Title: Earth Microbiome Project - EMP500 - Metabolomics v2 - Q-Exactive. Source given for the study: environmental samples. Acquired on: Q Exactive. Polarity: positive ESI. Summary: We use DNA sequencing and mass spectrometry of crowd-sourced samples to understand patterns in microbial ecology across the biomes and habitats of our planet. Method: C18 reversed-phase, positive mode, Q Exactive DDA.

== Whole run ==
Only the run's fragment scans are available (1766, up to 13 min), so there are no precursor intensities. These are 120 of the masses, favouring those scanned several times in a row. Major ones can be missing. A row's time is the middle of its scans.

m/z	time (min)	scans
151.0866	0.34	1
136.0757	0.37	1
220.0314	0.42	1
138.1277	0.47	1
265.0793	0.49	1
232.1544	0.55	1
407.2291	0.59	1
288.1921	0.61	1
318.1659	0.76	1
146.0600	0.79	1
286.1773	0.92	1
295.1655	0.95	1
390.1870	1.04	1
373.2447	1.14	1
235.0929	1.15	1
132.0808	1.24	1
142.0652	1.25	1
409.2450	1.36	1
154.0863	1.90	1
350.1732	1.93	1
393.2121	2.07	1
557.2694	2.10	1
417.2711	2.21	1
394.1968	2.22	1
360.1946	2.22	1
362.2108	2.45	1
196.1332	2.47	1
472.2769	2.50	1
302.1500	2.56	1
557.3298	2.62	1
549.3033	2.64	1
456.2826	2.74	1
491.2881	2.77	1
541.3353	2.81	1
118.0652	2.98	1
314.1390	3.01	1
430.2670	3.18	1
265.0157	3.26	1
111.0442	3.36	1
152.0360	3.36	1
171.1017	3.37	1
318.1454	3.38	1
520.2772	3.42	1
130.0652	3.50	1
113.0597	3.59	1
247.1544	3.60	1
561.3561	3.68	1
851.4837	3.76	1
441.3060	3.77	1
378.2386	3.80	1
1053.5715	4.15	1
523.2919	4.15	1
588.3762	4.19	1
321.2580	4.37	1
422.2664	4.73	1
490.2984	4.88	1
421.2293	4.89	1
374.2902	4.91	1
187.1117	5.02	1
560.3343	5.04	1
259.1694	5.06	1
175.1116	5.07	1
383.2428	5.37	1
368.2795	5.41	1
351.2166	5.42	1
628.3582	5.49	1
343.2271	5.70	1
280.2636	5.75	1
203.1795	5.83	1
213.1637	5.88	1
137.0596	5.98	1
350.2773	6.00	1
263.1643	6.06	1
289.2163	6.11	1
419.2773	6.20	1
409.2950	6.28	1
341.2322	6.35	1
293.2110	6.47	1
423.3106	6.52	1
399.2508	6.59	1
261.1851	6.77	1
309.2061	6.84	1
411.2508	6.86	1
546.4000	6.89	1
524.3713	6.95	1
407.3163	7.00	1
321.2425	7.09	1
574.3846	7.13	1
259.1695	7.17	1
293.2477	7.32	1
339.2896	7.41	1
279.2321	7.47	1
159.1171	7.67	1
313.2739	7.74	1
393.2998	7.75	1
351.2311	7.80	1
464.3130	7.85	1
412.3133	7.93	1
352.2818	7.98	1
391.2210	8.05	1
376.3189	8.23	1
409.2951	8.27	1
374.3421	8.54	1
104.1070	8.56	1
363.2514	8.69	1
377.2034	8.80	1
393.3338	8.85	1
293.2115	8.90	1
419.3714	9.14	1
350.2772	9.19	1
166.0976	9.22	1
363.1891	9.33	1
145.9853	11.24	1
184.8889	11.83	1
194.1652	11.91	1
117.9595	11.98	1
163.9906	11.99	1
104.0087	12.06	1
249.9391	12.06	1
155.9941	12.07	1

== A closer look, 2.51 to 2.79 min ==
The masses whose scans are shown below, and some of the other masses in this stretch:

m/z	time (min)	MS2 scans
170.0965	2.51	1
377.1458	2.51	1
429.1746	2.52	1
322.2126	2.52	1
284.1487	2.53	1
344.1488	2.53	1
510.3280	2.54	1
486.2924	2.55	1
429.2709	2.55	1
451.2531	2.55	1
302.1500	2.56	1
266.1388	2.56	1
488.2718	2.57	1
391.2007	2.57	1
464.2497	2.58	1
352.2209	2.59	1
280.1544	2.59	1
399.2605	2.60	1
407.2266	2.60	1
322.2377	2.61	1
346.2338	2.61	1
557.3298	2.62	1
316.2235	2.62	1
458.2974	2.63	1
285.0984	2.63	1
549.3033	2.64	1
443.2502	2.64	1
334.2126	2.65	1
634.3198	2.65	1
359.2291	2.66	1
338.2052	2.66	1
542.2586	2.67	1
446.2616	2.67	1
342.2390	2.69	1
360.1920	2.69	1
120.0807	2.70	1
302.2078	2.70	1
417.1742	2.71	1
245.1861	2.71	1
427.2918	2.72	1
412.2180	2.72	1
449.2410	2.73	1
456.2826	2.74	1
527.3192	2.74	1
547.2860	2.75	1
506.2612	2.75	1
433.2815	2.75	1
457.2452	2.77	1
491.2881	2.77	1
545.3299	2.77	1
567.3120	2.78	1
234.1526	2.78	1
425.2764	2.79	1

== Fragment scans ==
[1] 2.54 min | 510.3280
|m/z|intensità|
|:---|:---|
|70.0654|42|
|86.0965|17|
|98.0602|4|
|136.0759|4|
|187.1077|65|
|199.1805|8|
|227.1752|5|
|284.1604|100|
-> Ion C25H44N5O6+, likely [M+H]+ of C25H43N5O6; structure open. Confidence 0.98.
Chance of each structure for C25H43N5O6 [M+H]+:
- CCC(C)C(N)C(=O)NC(C(=O)N1CCCC1C(=O)N1CCCC1C(=O)NC(C)C(=O)O)C(C)CC (in silico), p=0.04
- CC(C)CC(N)C(=O)NC(CC(C)C)C(=O)N1CCCC1C(=O)N1CCCC1C(=O)NC(C)C(=O)O (in silico), p=0.04
- CCC(C)C(NC(=O)C(N)CC(C)C)C(=O)N1CCCC1C(=O)N1CCCC1C(=O)NC(C)C(=O)O (in silico), p=0.04
- none of these, p=0.88
Assigned peaks:
- 70.0654: C4H8N+
- 86.0965: C5H12N+
- 98.0602: C5H8NO+
- 136.0759: C8H10NO+
- 187.1077: C8H15N2O3+
- 199.1805: C11H23N2O+
- 227.1752: C12H23N2O2+
- 284.1604: C13H22N3O4+

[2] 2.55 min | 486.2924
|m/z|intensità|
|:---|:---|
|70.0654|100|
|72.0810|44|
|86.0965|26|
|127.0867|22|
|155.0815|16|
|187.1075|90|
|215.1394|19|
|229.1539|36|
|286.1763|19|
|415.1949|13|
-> Ion C22H40N5O7+, likely [M+H]+ of C22H39N5O7; structure open. Confidence 0.92. Likely class: Polypeptides.
Assigned peaks:
- 70.0654: C4H8N+
- 72.0810: C4H10N+
- 86.0965: C5H12N+
- 127.0867: C6H11N2O+
- 155.0815: C7H11N2O2+
- 187.1075: C8H15N2O3+
- 215.1394: C10H19N2O3+
- 229.1539: C11H21N2O3+
- 286.1763: C13H24N3O4+

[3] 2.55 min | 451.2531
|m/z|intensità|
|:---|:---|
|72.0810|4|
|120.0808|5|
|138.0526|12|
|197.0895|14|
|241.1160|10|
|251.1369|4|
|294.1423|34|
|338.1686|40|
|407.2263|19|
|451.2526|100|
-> Ion C20H36N4NaO6+, likely [M+Na]+ of C20H36N4O6; structure open. Confidence 0.99.
Chance of each structure for C20H36N4O6 [M+Na]+:
- CCC(C)C(NC(=O)C1CCCN1C(=O)C(NC(=O)C(N)C(C)O)C(C)C)C(=O)O (in silico), p=0.06
- CC(C)CC(NC(=O)C1CCCN1C(=O)C(NC(=O)C(N)C(C)O)C(C)C)C(=O)O (in silico), p=0.06
- none of these, p=0.88
Assigned peaks:
- 72.0810: C4H10N+
- 120.0808: C8H10N+
- 138.0526: C5H9NNaO2+
- 197.0895: C7H14N2NaO3+
- 241.1160: C9H18N2NaO4+
- 251.1369: C11H20N2NaO3+
- 294.1423: C12H21N3NaO4+
- 338.1686: C14H25N3NaO5+
- 407.2263: C18H32N4NaO5+
- 451.2526: precursor

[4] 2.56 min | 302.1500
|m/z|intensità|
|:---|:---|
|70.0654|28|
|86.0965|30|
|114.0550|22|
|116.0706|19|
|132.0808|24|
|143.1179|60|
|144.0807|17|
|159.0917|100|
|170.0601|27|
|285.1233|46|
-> [M+H]+ of C16H19N3O3; probably trp-pro, NC(Cc1c[nH]c2ccccc12)C(=O)N1CCCC1C(=O)O or a near isomer. Confidence 0.78.
Assigned peaks:
- 70.0654: C4H8N+
- 86.0965: C5H12N+
- 114.0550: C5H8NO2+
- 116.0706: C5H10NO2+
- 132.0808: C9H10N+
- 143.1179: C7H15N2O+
- 144.0807: C10H10N+
- 159.0917: C10H11N2+
- 170.0601: C11H8NO+
- 285.1233: C16H17N2O3+

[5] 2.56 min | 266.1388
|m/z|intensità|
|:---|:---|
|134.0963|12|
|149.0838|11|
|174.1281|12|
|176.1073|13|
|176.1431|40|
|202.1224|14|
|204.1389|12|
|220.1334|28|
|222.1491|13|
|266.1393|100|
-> The ion is C14H20NO4+. Confidence 1.00.
Assigned peaks:
- 134.0963: C9H12N+
- 149.0838: C9H11NO+•
- 174.1281: C12H16N+
- 176.1073: C11H14NO+
- 176.1431: C12H18N+
- 202.1224: C13H16NO+
- 204.1389: C13H18NO+
- 220.1334: C13H18NO2+
- 222.1491: C13H20NO2+
- 266.1393: precursor

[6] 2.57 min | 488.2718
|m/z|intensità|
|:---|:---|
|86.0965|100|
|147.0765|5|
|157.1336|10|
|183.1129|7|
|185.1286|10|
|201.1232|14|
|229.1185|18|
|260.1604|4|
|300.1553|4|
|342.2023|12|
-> Ion C21H38N5O8+, likely [M+H]+ of C21H37N5O8; structure open. Confidence 0.98. Likely class: Polypeptides.
Assigned peaks:
- 86.0965: C5H12N+
- 147.0765: C5H11N2O3+
- 157.1336: C8H17N2O+
- 183.1129: C9H15N2O2+
- 185.1286: C9H17N2O2+
- 201.1232: C9H17N2O3+
- 229.1185: C10H17N2O4+
- 260.1604: C11H22N3O4+
- 300.1553: C13H22N3O5+
- 342.2023: C16H28N3O5+

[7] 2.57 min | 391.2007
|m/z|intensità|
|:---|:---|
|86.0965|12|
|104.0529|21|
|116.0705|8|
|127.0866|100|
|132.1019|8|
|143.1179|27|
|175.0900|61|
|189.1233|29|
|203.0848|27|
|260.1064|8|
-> Ion C16H31N4O5S+, likely [M+H]+ of C16H30N4O5S; structure open. Confidence 0.99. Likely class: Polypeptides.
Assigned peaks:
- 86.0965: C5H12N+
- 104.0529: C4H10NS+
- 116.0705: C5H10NO2+
- 127.0866: C6H11N2O+
- 132.1019: C6H14NO2+
- 143.1179: C7H15N2O+
- 175.0900: C7H15N2OS+
- 189.1233: C8H17N2O3+
- 260.1064: C10H18N3O3S+

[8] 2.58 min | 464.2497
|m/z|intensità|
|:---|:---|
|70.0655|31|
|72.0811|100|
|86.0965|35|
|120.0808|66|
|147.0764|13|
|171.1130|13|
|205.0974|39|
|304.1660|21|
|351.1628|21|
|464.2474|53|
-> Fragments with one fitting formula: 171.1130 C8H15N2O2+, 147.0764 C5H11N2O3+, 120.0808 C8H10N+, 86.0965 C5H12N+, 72.0811 C4H10N+, 70.0655 C4H8N+. Formula: undetermined. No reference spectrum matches.

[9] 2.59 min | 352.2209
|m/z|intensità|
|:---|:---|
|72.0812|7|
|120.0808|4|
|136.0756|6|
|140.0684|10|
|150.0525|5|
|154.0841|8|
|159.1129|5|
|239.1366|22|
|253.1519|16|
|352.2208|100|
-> Ion C16H31N3NaO4+, likely [M+Na]+ of C16H31N3O4; structure open. Confidence 0.96.
Assigned peaks:
- 72.0812: C4H10N+
- 120.0808: C8H10N+
- 136.0756: C8H10NO+
- 140.0684: C5H11NNaO2+
- 150.0525: C6H9NNaO2+
- 154.0841: C6H13NNaO2+
- 159.1129: C7H15N2O2+
- 239.1366: C10H20N2NaO3+
- 253.1519: C11H22N2NaO3+
- 352.2208: precursor

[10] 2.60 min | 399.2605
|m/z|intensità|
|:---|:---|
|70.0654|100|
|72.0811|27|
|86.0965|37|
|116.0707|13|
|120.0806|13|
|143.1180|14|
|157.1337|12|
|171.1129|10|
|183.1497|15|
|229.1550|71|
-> [M+H]+ of C19H34N4O5; a weak lead is CCC(C)C(NC(=O)C1CCCN1C(=O)C(NC(=O)C(C)N)C(C)C)C(=O)O or something close to it. Confidence 0.51. Likely class: Polypeptides.
Chance of each structure for C19H34N4O5 [M+H]+:
- CCC(C)C(NC(=O)C1CCCN1C(=O)C(NC(=O)C(C)N)C(C)C)C(=O)O, p=0.14
- CC(C)CC(NC(=O)C(C)NC(=O)C(N)C(C)C)C(=O)N1CCCC1C(=O)O (in silico), p=0.03
- none of these, p=0.83
Assigned peaks:
- 70.0654: C4H8N+
- 72.0811: C4H10N+
- 86.0965: C5H12N+
- 116.0707: C5H10NO2+
- 120.0806: C8H10N+
- 143.1180: C7H15N2O+
- 157.1337: C8H17N2O+
- 171.1129: C8H15N2O2+
- 183.1497: C10H19N2O+
- 229.1550: C11H21N2O3+

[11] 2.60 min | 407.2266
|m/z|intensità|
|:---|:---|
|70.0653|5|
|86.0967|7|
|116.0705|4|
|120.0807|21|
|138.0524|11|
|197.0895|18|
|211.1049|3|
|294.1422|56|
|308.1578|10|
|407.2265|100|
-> Ion C18H32N4NaO5+, likely [M+Na]+ of C18H32N4O5; structure open. Confidence 0.94.
Assigned peaks:
- 70.0653: C4H8N+
- 86.0967: C5H12N+
- 116.0705: C5H10NO2+
- 120.0807: C8H10N+
- 138.0524: C5H9NNaO2+
- 197.0895: C7H14N2NaO3+
- 211.1049: C8H16N2NaO3+
- 294.1422: C12H21N3NaO4+
- 308.1578: C13H23N3NaO4+
- 407.2265: precursor

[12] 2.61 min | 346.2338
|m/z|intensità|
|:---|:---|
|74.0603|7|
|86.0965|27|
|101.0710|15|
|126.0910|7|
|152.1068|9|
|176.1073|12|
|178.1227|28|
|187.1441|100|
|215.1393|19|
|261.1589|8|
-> Ion C16H32N3O5+, likely [M+H]+ of C16H31N3O5; structure open. A better scan would help confirm this. Confidence 0.84.
Assigned peaks:
- 74.0603: C3H8NO+
- 86.0965: C5H12N+
- 101.0710: C4H9N2O+
- 126.0910: C7H12NO+
- 152.1068: C9H14NO+
- 176.1073: C11H14NO+
- 178.1227: C11H16NO+
- 187.1441: C9H19N2O2+
- 215.1393: C10H19N2O3+
- 261.1589: C15H21N2O2+

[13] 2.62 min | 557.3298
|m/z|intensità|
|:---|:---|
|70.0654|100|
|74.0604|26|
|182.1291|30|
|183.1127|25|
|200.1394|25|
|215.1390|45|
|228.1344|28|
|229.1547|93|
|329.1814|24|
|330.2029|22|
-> Ion C25H45N6O8+, likely [M+H]+ of C25H44N6O8; structure open. Confidence 0.97.
Assigned peaks:
- 70.0654: C4H8N+
- 74.0604: C3H8NO+
- 182.1291: C9H16N3O+
- 183.1127: C9H15N2O2+
- 200.1394: C9H18N3O2+
- 215.1390: C10H19N2O3+
- 228.1344: C10H18N3O3+
- 229.1547: C11H21N2O3+
- 329.1814: C14H25N4O5+
- 330.2029: C15H28N3O5+

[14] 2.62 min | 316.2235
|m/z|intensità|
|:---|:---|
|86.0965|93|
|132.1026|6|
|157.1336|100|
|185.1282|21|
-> Ion C15H30N3O4+, likely [M+H]+ of C15H29N3O4; structure open. Confidence 0.99.
Chance of each structure for C15H29N3O4 [M+H]+:
- Ala-Ile-Ile, CCC(C)C(NC(=O)C(NC(=O)C(C)N)C(C)CC)C(=O)O, p=0.08
- Ala-Ile-Leu, CCC(C)C(NC(=O)C(C)N)C(=O)NC(CC(C)C)C(=O)O, p=0.06
- Ala-Leu-Ile, CCC(C)C(NC(=O)C(CC(C)C)NC(=O)C(C)N)C(=O)O, p=0.05
- Ala-Leu-Leu, CC(C)CC(NC(=O)C(CC(C)C)NC(=O)C(C)N)C(=O)O, p=0.03
- none of these, p=0.78
Assigned peaks:
- 86.0965: C5H12N+
- 132.1026: C6H14NO2+
- 157.1336: C8H17N2O+
- 185.1282: C9H17N2O2+

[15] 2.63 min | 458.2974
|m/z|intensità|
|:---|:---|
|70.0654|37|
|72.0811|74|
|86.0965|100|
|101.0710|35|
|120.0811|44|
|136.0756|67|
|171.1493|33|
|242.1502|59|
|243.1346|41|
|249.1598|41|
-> Ion C21H40N5O6+, likely [M+H]+ of C21H39N5O6; structure open. Confidence 0.95.
Assigned peaks:
- 70.0654: C4H8N+
- 72.0811: C4H10N+
- 86.0965: C5H12N+
- 101.0710: C4H9N2O+
- 120.0811: C8H10N+
- 136.0756: C8H10NO+
- 171.1493: C9H19N2O+
- 242.1502: C11H20N3O3+
- 243.1346: C11H19N2O4+
- 249.1598: C14H21N2O2+

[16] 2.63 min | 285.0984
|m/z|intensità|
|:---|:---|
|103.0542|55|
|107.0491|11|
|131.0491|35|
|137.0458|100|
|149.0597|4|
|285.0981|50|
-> Ion C14H13N4O3+, likely [M+H]+ of C14H12N4O3; structure open. Confidence 0.98. Likely class: Carboxylic acids and derivatives.
Assigned peaks:
- 103.0542: C8H7+
- 107.0491: C7H7O+
- 131.0491: C9H7O+
- 137.0458: C5H5N4O+
- 149.0597: C9H9O2+
- 285.0981: precursor

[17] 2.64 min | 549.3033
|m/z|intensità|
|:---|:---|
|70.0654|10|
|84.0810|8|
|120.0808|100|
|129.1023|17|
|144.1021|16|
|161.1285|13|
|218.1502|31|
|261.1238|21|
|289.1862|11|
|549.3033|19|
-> Tentative composition C26H41N6O7+. Confidence 0.55.
Assigned peaks:
- 70.0654: C4H8N+
- 84.0810: C5H10N+
- 120.0808: C8H10N+
- 129.1023: C6H13N2O+
- 144.1021: C7H14NO2+
- 161.1285: C7H17N2O2+
- 218.1502: C9H20N3O3+
- 261.1238: C14H17N2O3+
- 289.1862: C12H25N4O4+
- 549.3033: precursor

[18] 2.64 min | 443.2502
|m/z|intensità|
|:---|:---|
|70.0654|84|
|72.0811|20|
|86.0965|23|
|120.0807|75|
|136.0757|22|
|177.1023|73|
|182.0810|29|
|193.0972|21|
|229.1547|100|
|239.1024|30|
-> Tentative composition C20H35N4O7+. Confidence 0.56.
Assigned peaks:
- 70.0654: C4H8N+
- 72.0811: C4H10N+
- 86.0965: C5H12N+
- 120.0807: C8H10N+
- 136.0757: C8H10NO+
- 177.1023: C10H13N2O+
- 182.0810: C9H12NO3+
- 193.0972: C10H13N2O2+
- 229.1547: C11H21N2O3+
- 239.1024: C11H15N2O4+

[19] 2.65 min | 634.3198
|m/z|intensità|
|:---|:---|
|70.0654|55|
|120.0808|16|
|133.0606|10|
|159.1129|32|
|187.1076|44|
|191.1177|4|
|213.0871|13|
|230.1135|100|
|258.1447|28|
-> Fragments with one fitting formula: 159.1129 C7H15N2O2+, 120.0808 C8H10N+, 70.0654 C4H8N+. Formula: undetermined. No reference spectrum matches.

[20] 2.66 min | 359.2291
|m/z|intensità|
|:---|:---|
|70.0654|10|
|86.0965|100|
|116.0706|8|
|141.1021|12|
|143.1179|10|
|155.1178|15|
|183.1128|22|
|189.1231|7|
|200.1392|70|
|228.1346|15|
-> [M+H]+ of C16H30N4O5; a weak lead is Asn-Leu-Ile, CCC(C)C(NC(=O)C(CC(C)C)NC(=O)C(N)CC(N)=O)C(=O)O or something close to it. Confidence 0.52.
Assigned peaks:
- 70.0654: C4H8N+
- 86.0965: C5H12N+
- 116.0706: C5H10NO2+
- 141.1021: C7H13N2O+
- 143.1179: C7H15N2O+
- 155.1178: C8H15N2O+
- 183.1128: C9H15N2O2+
- 189.1231: C8H17N2O3+
- 200.1392: C9H18N3O2+
- 228.1346: C10H18N3O3+

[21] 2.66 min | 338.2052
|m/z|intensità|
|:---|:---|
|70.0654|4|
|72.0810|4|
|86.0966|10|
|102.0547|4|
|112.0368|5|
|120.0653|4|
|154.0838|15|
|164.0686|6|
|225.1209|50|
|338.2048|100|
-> Elutes with scan 14, and together they fit one molecule, C15H29N3O4, as [M+H]+ there and [M+Na]+ here. The ion is then C15H29N3NaO4+.
Assigned peaks:
- 70.0654: C4H8N+
- 72.0810: C4H10N+
- 86.0966: C5H12N+
- 102.0547: C4H8NO2+
- 112.0368: C3H7NNaO2+
- 120.0653: C4H10NO3+
- 154.0838: C6H13NNaO2+
- 164.0686: C7H11NNaO2+
- 225.1209: C9H18N2NaO3+
- 338.2048: precursor

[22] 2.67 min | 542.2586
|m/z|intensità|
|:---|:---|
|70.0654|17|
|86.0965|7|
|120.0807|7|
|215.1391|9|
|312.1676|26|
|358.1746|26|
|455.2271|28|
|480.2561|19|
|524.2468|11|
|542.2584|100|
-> Ion C25H37N5NaO7+, likely [M+Na]+ of C25H37N5O7; structure open. Confidence 0.98. Likely class: Polypeptides.
Assigned peaks:
- 70.0654: C4H8N+
- 86.0965: C5H12N+
- 120.0807: C8H10N+
- 215.1391: C10H19N2O3+
- 358.1746: C17H25N3NaO4+
- 455.2271: C22H32N4NaO5+
- 524.2468: C25H35N5NaO6+
- 542.2584: precursor

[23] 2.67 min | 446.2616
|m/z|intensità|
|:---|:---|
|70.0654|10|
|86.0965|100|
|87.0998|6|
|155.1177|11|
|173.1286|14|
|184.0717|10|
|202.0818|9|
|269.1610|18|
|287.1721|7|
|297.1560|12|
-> Ion C19H36N5O7+, likely [M+H]+ of C19H35N5O7; structure open. Confidence 0.90. Likely class: Polypeptides.
Assigned peaks:
- 70.0654: C4H8N+
- 86.0965: C5H12N+
- 155.1177: C8H15N2O+
- 173.1286: C8H17N2O2+
- 184.0717: C7H10N3O3+
- 202.0818: C7H12N3O4+
- 269.1610: C12H21N4O3+
- 287.1721: C12H23N4O4+
- 297.1560: C13H21N4O4+

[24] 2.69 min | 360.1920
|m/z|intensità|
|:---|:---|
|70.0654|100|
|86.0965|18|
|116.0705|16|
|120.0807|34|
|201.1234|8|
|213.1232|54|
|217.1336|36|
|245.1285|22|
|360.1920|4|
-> [M+H]+ of C19H25N3O4; probably Phe-Pro-Pro, NC(Cc1ccccc1)C(=O)N1CCCC1C(=O)N1CCCC1C(=O)O or a near isomer. Confidence 0.71. Likely class: Polypeptides.
Assigned peaks:
- 70.0654: C4H8N+
- 86.0965: C5H12N+
- 116.0705: C5H10NO2+
- 120.0807: C8H10N+
- 201.1234: C9H17N2O3+
- 213.1232: C10H17N2O3+
- 217.1336: C13H17N2O+
- 245.1285: C14H17N2O2+
- 360.1920: precursor

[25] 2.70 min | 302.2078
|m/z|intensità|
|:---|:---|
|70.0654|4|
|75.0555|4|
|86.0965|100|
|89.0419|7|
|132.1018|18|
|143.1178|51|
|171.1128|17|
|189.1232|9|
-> Ion C14H28N3O4+, likely [M+H]+ of C14H27N3O4; structure open. Confidence 0.99.
Chance of each structure for C14H27N3O4 [M+H]+:
- Gly-Ile-Ile, CCC(C)C(NC(=O)C(NC(=O)CN)C(C)CC)C(=O)O, p=0.17
- Gly-Leu-Ile, CCC(C)C(NC(=O)C(CC(C)C)NC(=O)CN)C(=O)O, p=0.05
- Gly-Ile-Leu, CCC(C)C(NC(=O)CN)C(=O)NC(CC(C)C)C(=O)O, p=0.04
- none of these, p=0.74
Assigned peaks:
- 70.0654: C4H8N+
- 75.0555: C2H7N2O+
- 86.0965: C5H12N+
- 132.1018: C6H14NO2+
- 143.1178: C7H15N2O+
- 171.1128: C8H15N2O2+
- 189.1232: C8H17N2O3+

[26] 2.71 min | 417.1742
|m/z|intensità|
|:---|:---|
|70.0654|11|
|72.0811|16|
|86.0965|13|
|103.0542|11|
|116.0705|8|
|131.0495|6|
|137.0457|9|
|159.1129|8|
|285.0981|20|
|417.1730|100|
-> Fragments with one fitting formula: 159.1129 C7H15N2O2+, 137.0457 C5H5N4O+, 116.0705 C5H10NO2+, 103.0542 C8H7+, 86.0965 C5H12N+, 72.0811 C4H10N+, 70.0654 C4H8N+. Formula: undetermined. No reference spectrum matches.

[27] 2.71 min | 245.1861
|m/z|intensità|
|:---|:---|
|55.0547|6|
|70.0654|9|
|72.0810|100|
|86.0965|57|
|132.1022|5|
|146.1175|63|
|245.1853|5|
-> Ion C12H25N2O3+, likely [M+H]+ of C12H24N2O3; structure open. Confidence 1.00. Likely class: Carboxylic acids and derivatives.
Assigned peaks:
- 55.0547: C4H7+
- 70.0654: C4H8N+
- 72.0810: C4H10N+
- 86.0965: C5H12N+
- 132.1022: C6H14NO2+
- 146.1175: C7H16NO2+
- 245.1853: precursor

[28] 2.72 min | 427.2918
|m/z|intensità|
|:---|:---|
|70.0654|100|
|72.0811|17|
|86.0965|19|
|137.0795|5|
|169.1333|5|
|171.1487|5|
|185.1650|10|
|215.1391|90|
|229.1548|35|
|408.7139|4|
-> Ion C21H39N4O5+, likely [M+H]+ of C21H38N4O5; structure open. Confidence 0.98. Likely class: Polypeptides.
Chance of each structure for C21H38N4O5 [M+H]+:
- CC(C)CC(NC(=O)C(N)C(C)C)C(=O)N1CCCC1C(=O)NC(C(=O)O)C(C)C, p=0.15
- CCC(C)C(NC(=O)C(N)C(C)C)C(=O)N1CCCC1C(=O)NC(C(=O)O)C(C)C (in silico), p=0.07
- none of these, p=0.78
Assigned peaks:
- 70.0654: C4H8N+
- 72.0811: C4H10N+
- 86.0965: C5H12N+
- 169.1333: C9H17N2O+
- 171.1487: C9H19N2O+
- 185.1650: C10H21N2O+
- 215.1391: C10H19N2O3+
- 229.1548: C11H21N2O3+

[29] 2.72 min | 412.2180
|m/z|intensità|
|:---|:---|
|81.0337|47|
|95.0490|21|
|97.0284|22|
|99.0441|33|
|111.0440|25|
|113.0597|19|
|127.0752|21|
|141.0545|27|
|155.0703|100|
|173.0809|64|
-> The ion is C17H34NO10+. Confidence 0.94.
Assigned peaks:
- 81.0337: C5H5O+
- 95.0490: C6H7O+
- 97.0284: C5H5O2+
- 99.0441: C5H7O2+
- 111.0440: C6H7O2+
- 113.0597: C6H9O2+
- 127.0752: C7H11O2+
- 141.0545: C7H9O3+
- 155.0703: C8H11O3+
- 173.0809: C8H13O4+

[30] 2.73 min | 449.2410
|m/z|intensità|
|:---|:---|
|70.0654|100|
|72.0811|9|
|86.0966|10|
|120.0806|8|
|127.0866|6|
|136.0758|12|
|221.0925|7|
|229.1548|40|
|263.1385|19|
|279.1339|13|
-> Ion C22H33N4O6+, likely [M+H]+ of C22H32N4O6; structure open. Confidence 0.95. Likely class: Polypeptides.
Chance of each structure for C22H32N4O6 [M+H]+:
- CCC(C)C(NC(=O)CN)C(=O)N1CCCC1C(=O)NC(Cc1ccc(O)cc1)C(=O)O (in silico), p=0.09
- CC(C)CC(NC(=O)CN)C(=O)N1CCCC1C(=O)NC(Cc1ccc(O)cc1)C(=O)O (in silico), p=0.03
- none of these, p=0.88
Assigned peaks:
- 70.0654: C4H8N+
- 72.0811: C4H10N+
- 86.0966: C5H12N+
- 120.0806: C8H10N+
- 127.0866: C6H11N2O+
- 136.0758: C8H10NO+
- 221.0925: C11H13N2O3+
- 229.1548: C11H21N2O3+
- 263.1385: C14H19N2O3+
- 279.1339: C14H19N2O4+

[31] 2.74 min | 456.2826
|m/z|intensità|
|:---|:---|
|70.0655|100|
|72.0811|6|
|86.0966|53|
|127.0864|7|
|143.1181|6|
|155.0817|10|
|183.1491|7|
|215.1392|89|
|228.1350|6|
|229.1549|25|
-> [M+H]+ of C21H37N5O6; a weak lead is CC(N)C(=O)NC(C)C(=O)N1CCCC1C(=O)NC(C(=O)NC(C(=O)O)C(C)C)C(C)C or something close to it. Confidence 0.50. Likely class: Polypeptides.
Assigned peaks:
- 70.0655: C4H8N+
- 72.0811: C4H10N+
- 86.0966: C5H12N+
- 127.0864: C6H11N2O+
- 143.1181: C7H15N2O+
- 155.0817: C7H11N2O2+
- 183.1491: C10H19N2O+
- 215.1392: C10H19N2O3+
- 228.1350: C10H18N3O3+
- 229.1549: C11H21N2O3+

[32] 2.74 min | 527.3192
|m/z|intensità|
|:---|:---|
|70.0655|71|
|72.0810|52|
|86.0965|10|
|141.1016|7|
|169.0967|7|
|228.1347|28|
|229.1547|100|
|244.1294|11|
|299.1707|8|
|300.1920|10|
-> Comes out with scan 27, and together they fit one molecule, C12H24N2O3, as [M+H]+ there and [2M+K]+ here. Going by this scan only: Ion C24H43N6O7+, likely [M+H]+ of C24H42N6O7; structure open. Confidence 0.76.
Assigned peaks:
- 70.0655: C4H8N+
- 72.0810: C4H10N+
- 86.0965: C5H12N+
- 141.1016: C7H13N2O+
- 169.0967: C8H13N2O2+
- 228.1347: C10H18N3O3+
- 229.1547: C11H21N2O3+
- 244.1294: C10H18N3O4+
- 299.1707: C13H23N4O4+
- 300.1920: C14H26N3O4+

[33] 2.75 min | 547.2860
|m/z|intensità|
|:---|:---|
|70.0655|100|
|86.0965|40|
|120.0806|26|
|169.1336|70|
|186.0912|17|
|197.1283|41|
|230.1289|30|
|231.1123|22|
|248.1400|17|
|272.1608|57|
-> Ion C26H39N6O7+, likely [M+H]+ of C26H38N6O7; structure open. Confidence 0.89.
Chance of each structure for C26H38N6O7 [M+H]+:
- CC(C)C(NC(=O)C1CCCN1C(=O)C(Cc1ccccc1)NC(=O)C(N)CCC(N)=O)C(=O)NCC(=O)O (in silico), p=0.22
- none of these, p=0.78
Assigned peaks:
- 70.0655: C4H8N+
- 86.0965: C5H12N+
- 120.0806: C8H10N+
- 169.1336: C9H17N2O+
- 186.0912: C12H12NO+
- 197.1283: C10H17N2O2+
- 230.1289: C13H16N3O+
- 231.1123: C13H15N2O2+
- 248.1400: C13H18N3O2+
- 272.1608: C12H22N3O4+

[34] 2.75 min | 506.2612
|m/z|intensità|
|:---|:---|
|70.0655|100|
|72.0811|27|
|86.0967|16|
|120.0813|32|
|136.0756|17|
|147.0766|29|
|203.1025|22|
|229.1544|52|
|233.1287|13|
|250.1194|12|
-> Fragments with one fitting formula: 147.0766 C5H11N2O3+, 136.0756 C8H10NO+, 120.0813 C8H10N+, 86.0967 C5H12N+, 72.0811 C4H10N+, 70.0655 C4H8N+. Formula candidates: C24H36N5O7+, score 0.11. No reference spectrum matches.

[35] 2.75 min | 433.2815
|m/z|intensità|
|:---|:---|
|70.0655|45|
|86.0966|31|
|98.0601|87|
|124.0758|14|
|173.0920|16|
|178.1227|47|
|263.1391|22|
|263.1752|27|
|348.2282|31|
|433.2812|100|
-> [M+H]+ of C23H36N4O4; best candidate, uncertain: O=C1CCCN1CCC(CC(CCN1CCCC1=O)N1CCCC1=O)N1CCCC1=O. Confidence 0.65.
Chance of each structure for C23H36N4O4 [M+H]+:
- O=C1CCCN1CCC(CC(CCN1CCCC1=O)N1CCCC1=O)N1CCCC1=O, p=0.65
- none of these, p=0.35
Assigned peaks:
- 70.0655: C4H8N+
- 86.0966: C5H12N+
- 98.0601: C5H8NO+
- 124.0758: C7H10NO+
- 173.0920: C7H13N2O3+
- 178.1227: C11H16NO+
- 263.1391: C14H19N2O3+
- 263.1752: C15H23N2O2+
- 348.2282: C19H30N3O3+
- 433.2812: precursor

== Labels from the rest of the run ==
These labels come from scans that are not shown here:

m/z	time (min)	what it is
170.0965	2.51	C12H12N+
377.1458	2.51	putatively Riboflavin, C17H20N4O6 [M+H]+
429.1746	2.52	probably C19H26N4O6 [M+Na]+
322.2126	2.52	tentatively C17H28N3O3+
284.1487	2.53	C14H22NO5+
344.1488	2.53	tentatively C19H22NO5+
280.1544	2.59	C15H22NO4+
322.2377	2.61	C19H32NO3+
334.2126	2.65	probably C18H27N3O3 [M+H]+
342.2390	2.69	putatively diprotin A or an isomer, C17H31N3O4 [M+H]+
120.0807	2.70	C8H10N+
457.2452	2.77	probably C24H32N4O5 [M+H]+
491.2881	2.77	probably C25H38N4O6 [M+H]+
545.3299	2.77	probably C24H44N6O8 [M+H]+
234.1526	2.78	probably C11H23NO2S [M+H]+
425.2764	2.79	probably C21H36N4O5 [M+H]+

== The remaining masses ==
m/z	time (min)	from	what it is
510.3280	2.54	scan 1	probably C25H43N5O6 [M+H]+
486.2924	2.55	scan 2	probably C22H39N5O7 [M+H]+
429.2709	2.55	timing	probably [M+H]+ of the molecule that gives 451.2531 (C20H36N4O6)
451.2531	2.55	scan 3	probably C20H36N4O6 [M+Na]+
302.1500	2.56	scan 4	likely trp-pro or an isomer, C16H19N3O3 [M+H]+
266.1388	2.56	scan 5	C14H20NO4+
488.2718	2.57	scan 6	probably C21H37N5O8 [M+H]+
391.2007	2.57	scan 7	probably C16H30N4O5S [M+H]+
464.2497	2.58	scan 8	unlabelled
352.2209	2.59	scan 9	probably C16H31N3O4 [M+Na]+
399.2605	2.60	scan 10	tentatively CCC(C)C(NC(=O)C1CCCN1C(=O)C(NC(=O)C(C)N)C(C)C)C(=O)O or an isomer, C19H34N4O5 [M+H]+
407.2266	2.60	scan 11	probably C18H32N4O5 [M+Na]+
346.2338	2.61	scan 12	probably C16H31N3O5 [M+H]+
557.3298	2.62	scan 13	probably C25H44N6O8 [M+H]+
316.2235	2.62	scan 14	probably C15H29N3O4 [M+H]+
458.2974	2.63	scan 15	probably C21H39N5O6 [M+H]+
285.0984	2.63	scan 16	probably C14H12N4O3 [M+H]+
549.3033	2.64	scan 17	tentatively C26H41N6O7+
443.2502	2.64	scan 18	tentatively C20H35N4O7+
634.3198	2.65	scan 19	unlabelled
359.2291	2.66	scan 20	tentatively Asn-Leu-Ile or an isomer, C16H30N4O5 [M+H]+
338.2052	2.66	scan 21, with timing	probably [M+Na]+ of the molecule that gives 316.2235 (C15H29N3O4)
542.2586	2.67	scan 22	probably C25H37N5O7 [M+Na]+
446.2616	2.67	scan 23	probably C19H35N5O7 [M+H]+
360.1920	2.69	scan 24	likely Phe-Pro-Pro or an isomer, C19H25N3O4 [M+H]+
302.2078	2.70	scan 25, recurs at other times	probably C14H27N3O4 [M+H]+ (perhaps background, or a peak's tail)
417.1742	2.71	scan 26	unlabelled
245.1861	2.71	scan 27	probably C12H24N2O3 [M+H]+
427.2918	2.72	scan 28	probably C21H38N4O5 [M+H]+
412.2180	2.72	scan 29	C17H34NO10+
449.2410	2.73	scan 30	probably C22H32N4O6 [M+H]+
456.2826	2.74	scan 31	tentatively CC(N)C(=O)NC(C)C(=O)N1CCCC1C(=O)NC(C(=O)NC(C(=O)O)C(C)C)C(C)C or an isomer, C21H37N5O6 [M+H]+
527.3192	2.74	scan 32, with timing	probably C24H42N6O7 [M+H]+, though it may just be [2M+K]+ of the molecule that gives 245.1861 (C12H24N2O3)
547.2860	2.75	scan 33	probably C26H38N6O7 [M+H]+
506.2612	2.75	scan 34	unlabelled
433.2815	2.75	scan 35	tentatively O=C1CCCN1CCC(CC(CCN1CCCC1=O)N1CCCC1=O)N1CCCC1=O, C23H36N4O4 [M+H]+, usually a lab contaminant
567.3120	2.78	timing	probably [M+Na]+ of the molecule that gives 545.3299 (C24H44N6O8)

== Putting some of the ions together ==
- At 2.55 min, 2 masses probably come from one molecule, C20H36N4O6: 451.2531 [M+Na]+ and 429.2709 [M+H]+.
- At 2.62 min, 2 masses probably come from one molecule, C15H29N3O4: 316.2235 [M+H]+ and 338.2052 [M+Na]+.
- At 2.77 min, 2 masses probably come from one molecule, C24H44N6O8: 545.3299 [M+H]+ and 567.3120 [M+Na]+.